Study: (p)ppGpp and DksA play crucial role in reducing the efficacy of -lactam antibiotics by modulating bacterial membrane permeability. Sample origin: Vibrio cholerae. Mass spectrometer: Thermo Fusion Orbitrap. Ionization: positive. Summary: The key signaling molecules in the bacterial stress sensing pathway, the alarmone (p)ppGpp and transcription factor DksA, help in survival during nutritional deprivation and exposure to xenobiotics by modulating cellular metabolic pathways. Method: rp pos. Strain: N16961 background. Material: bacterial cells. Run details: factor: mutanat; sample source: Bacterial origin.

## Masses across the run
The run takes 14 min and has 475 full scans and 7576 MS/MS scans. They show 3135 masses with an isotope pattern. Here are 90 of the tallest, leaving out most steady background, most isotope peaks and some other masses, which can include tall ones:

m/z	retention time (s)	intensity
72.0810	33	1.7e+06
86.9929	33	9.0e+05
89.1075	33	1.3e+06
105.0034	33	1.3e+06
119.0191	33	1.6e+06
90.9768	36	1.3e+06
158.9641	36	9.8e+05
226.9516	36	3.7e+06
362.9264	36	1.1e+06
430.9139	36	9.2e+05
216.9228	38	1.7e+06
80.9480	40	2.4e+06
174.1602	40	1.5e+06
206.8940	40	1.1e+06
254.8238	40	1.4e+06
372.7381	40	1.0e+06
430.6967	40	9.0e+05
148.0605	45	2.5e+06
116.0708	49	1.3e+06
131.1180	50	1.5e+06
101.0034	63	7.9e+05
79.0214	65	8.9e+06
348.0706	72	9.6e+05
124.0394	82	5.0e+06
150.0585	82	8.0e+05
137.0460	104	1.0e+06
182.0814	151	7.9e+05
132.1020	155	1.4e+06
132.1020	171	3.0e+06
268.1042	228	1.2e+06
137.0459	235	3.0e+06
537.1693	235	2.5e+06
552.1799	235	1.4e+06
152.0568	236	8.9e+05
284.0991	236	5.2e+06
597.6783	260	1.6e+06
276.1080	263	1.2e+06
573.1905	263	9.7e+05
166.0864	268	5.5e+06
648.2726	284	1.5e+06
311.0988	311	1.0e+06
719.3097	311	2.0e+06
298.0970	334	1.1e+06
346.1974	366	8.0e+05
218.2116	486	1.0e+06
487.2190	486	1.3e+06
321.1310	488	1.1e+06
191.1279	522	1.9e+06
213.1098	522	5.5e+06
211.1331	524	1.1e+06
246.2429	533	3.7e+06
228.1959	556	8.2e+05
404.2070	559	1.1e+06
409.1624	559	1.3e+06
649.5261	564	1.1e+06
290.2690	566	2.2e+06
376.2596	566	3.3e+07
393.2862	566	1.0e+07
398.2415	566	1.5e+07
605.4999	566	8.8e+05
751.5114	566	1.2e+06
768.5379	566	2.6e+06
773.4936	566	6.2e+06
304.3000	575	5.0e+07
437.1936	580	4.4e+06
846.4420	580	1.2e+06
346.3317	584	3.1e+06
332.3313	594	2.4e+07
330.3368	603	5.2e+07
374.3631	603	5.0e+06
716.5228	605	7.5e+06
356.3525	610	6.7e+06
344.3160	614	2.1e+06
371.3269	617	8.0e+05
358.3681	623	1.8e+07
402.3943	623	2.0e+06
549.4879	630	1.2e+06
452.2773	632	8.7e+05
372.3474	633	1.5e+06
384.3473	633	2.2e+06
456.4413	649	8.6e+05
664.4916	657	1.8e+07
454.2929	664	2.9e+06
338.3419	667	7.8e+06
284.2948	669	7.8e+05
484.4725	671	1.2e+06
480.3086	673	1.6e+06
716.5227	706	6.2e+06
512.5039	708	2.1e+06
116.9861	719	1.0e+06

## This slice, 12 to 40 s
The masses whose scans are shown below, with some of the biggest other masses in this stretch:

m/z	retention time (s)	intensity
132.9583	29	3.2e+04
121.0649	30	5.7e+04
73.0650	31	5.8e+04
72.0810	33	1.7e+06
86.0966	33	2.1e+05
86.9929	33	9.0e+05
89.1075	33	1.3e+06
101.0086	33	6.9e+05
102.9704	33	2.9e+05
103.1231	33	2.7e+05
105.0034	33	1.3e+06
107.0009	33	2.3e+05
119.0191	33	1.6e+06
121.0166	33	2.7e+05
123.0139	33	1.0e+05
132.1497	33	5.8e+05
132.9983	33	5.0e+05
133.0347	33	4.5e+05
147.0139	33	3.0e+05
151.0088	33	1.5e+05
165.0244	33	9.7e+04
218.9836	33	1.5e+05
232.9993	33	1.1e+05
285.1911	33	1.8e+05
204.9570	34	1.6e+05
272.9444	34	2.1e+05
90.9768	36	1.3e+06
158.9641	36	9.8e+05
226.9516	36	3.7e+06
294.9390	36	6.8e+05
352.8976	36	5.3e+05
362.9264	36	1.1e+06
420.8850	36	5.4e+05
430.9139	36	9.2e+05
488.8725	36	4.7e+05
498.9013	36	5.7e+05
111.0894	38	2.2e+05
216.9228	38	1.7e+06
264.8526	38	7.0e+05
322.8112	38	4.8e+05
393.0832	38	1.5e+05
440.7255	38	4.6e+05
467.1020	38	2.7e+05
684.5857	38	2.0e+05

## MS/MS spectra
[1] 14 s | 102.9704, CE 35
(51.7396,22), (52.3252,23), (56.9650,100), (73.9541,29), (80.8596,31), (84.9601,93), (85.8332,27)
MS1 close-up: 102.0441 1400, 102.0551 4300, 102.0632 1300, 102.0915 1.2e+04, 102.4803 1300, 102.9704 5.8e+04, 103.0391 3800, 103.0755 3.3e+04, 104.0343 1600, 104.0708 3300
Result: Reads as inorganic or metal-containing ion. This scan alone may not settle the call.

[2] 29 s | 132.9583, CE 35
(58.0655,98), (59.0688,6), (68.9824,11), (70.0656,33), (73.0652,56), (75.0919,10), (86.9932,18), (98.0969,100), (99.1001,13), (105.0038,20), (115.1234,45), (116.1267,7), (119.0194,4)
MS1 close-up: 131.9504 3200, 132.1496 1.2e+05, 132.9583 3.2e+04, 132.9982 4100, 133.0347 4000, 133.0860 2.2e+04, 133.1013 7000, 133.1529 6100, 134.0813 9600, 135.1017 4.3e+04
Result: No formula scored well. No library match. The spectrum may be mixed.

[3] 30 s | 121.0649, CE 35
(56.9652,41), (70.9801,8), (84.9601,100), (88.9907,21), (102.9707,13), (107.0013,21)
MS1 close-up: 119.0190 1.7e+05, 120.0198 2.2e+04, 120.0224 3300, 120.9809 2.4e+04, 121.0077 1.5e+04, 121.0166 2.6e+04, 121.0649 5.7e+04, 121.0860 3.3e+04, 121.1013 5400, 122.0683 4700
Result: Ion formula probably C8H9O+. May be an in-source fragment. Much of the strong signal is not assigned to this ion. The spectrum may be mixed.

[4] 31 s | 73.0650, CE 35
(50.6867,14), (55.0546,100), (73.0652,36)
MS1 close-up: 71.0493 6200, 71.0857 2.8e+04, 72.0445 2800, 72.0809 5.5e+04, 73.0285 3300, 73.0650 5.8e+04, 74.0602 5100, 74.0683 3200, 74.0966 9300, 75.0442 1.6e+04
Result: Mass differences fit H2O to 55.0546. Composition C4H9O+; not identified further. This scan alone may not settle the call.
Structure candidates for C4H8O [M+H]+, most likely first:
  2-methylpropanal, CC(C)C=O 0.14
  Butanone, CCC(C)=O 0.08
  Butanal, CCCC=O 0.03
  none of these 0.75

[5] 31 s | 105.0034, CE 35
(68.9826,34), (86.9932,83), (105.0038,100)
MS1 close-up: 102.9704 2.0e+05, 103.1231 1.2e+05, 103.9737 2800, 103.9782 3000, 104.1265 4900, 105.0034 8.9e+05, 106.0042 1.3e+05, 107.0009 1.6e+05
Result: Probably not a sample metabolite as such: magnesium adduct ion, MgCH5O4+.

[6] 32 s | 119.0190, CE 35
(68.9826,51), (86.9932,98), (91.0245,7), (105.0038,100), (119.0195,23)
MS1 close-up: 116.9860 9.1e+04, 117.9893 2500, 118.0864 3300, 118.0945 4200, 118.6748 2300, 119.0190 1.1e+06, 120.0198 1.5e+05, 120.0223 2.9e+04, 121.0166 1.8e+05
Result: Probably not a sample metabolite as such: magnesium adduct ion, MgC2H7O4+.

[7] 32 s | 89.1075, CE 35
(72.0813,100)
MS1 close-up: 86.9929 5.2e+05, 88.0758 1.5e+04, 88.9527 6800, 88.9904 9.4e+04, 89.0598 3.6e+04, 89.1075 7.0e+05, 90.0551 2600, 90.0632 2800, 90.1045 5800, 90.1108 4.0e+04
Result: Mass differences fit NH3 to 72.0813. [M+H]+ of C4H12N2, probably Putrescine, NCCCCN. Class: Organonitrogen compounds. This scan alone may not settle the call.
Structure candidates for C4H12N2 [M+H]+, most likely first:
  Putrescine, NCCCCN 0.87
  none of these 0.13

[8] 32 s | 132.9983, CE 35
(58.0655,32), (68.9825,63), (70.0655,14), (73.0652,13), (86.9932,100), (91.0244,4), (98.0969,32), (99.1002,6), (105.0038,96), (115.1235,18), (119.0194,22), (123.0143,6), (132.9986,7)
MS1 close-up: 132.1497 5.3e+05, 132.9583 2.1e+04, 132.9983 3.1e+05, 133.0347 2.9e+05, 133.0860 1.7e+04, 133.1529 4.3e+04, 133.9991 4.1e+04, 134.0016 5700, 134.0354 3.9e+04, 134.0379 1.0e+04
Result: Probably not a sample metabolite as such: magnesium adduct ion, MgC2H5O5+. The spectrum may be mixed.

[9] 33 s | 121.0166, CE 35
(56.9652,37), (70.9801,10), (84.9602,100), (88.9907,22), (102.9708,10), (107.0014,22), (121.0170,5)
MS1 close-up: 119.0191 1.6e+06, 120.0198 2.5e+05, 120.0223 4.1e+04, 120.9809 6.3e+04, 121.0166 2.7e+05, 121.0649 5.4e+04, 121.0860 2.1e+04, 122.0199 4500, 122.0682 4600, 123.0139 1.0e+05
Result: Reads as inorganic or metal-containing ion.

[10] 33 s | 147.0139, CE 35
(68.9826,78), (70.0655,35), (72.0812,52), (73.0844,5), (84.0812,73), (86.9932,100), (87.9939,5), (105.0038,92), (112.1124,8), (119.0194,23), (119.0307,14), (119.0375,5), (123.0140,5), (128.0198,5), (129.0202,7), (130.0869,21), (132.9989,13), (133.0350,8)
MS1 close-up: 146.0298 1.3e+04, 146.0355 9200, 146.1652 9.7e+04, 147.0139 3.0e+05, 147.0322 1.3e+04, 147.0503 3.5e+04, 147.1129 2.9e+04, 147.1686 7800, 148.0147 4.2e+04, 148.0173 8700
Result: Mass differences fit CO to 119.0194, C2H2O to 105.0038, C2H4O2 to 86.9932. No formula scored well. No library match.

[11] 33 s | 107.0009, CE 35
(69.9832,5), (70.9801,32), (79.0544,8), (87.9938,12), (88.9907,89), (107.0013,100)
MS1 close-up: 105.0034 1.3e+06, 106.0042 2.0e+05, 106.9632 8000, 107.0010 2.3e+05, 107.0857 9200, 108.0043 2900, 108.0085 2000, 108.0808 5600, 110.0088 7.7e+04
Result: Mass differences fit H2O to 88.9907, 2 H2O to 70.9801. No formula scored well. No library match.

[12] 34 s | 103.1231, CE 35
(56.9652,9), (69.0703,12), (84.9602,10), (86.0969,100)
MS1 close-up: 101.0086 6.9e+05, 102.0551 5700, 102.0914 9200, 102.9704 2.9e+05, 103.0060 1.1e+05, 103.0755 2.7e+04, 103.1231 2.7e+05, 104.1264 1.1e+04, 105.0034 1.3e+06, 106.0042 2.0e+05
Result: C5H15N2+; most likely C5H14N2 as [M+H]+. No structure assigned.
Structure candidates for C5H14N2 [M+H]+, most likely first:
  Cadaverine, NCCCCCN 0.28
  none of these 0.72

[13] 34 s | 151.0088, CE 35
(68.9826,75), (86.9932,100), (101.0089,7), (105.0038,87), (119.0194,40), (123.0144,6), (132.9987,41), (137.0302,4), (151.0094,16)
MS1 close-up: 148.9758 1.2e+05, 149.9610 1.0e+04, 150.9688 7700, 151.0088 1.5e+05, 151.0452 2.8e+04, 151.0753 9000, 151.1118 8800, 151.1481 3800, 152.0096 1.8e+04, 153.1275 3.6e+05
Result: Probably not a sample metabolite as such: magnesium adduct ion, MgC3H6NO3Na+.

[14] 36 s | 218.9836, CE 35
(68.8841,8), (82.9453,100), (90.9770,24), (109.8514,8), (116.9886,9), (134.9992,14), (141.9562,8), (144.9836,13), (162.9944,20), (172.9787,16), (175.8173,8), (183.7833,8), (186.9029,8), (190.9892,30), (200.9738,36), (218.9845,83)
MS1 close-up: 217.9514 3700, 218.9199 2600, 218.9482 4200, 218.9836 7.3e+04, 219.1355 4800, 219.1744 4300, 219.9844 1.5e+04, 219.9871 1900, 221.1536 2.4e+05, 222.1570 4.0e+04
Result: Reads as inorganic or metal-containing ion.

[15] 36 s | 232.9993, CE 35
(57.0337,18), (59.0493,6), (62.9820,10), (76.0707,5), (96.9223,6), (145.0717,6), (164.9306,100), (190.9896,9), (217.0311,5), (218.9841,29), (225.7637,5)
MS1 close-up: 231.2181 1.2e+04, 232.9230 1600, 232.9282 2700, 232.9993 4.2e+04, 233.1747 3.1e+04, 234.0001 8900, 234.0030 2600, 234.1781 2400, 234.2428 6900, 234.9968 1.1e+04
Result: No formula scored well. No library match.

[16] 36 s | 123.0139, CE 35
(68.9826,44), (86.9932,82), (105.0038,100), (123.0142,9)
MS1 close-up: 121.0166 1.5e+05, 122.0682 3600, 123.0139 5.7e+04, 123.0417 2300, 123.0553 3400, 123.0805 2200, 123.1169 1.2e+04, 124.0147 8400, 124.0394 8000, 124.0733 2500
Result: Probably not a sample metabolite as such: magnesium adduct ion, MgCH7O5+.

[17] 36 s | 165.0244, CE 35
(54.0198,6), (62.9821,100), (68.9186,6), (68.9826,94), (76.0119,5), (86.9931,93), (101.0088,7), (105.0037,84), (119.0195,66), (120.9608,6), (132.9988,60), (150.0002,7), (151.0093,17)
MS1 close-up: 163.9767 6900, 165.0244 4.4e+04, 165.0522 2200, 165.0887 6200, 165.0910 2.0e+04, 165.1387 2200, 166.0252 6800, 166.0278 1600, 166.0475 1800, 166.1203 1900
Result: Mass differences fit CH4O to 132.9988, CH2O2 to 119.0195, C2H4O2 to 105.0037. No formula scored well. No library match.

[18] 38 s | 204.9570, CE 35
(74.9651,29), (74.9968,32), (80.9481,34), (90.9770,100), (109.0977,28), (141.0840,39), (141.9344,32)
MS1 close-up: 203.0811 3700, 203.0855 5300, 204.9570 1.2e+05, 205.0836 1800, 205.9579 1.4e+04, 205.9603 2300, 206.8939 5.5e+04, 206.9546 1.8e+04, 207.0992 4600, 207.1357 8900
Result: Reads as inorganic or metal-containing ion.

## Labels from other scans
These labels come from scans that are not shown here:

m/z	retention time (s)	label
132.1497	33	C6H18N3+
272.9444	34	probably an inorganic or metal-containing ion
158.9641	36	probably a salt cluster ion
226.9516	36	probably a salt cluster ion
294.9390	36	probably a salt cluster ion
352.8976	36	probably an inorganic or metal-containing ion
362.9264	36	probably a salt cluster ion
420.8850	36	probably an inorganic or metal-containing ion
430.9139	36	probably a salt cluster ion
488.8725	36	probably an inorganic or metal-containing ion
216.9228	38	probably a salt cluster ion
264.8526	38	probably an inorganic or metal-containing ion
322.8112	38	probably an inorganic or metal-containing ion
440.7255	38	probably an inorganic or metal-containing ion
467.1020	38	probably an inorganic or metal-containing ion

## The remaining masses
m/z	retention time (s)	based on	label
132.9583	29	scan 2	not assigned
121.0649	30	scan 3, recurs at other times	tentatively C8H9O+ (the spectrum may be mixed) (perhaps background, or a peak's tail)
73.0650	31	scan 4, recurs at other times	probably C4H9O+ (perhaps background, or a peak's tail)
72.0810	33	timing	probably [M+H-NH3]+ of the molecule that gives 89.1075 (likely Putrescine)
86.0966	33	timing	probably [M+H-NH3]+ of the molecule that gives 103.1231 (C5H14N2)
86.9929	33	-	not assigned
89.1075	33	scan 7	likely Putrescine, C4H12N2 [M+H]+
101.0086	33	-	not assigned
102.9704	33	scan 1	probably an inorganic or metal-containing ion
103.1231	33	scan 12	probably C5H14N2 [M+H]+
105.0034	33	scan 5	probably a magnesium adduct ion
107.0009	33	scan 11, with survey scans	probably an isotope peak of 105.0034
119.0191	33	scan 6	probably a magnesium adduct ion
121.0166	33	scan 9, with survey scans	probably an isotope peak of 119.0191
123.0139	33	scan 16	probably a magnesium adduct ion
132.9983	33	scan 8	probably a magnesium adduct ion
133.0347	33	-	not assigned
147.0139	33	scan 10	not assigned
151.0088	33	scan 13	probably a magnesium adduct ion
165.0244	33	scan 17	not assigned
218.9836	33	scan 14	probably an inorganic or metal-containing ion
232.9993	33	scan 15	not assigned
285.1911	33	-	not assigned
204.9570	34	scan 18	probably an inorganic or metal-containing ion
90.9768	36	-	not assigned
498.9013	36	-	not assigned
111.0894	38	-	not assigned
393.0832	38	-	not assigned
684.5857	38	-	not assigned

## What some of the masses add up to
- At 33 s, 2 masses probably come from one molecule, likely Putrescine (C4H12N2): 89.1075 [M+H]+ and 72.0810 [M+H-NH3]+.
- At 33 s, 2 masses probably come from one molecule, C5H14N2: 103.1231 [M+H]+ and 86.0966 [M+H-NH3]+.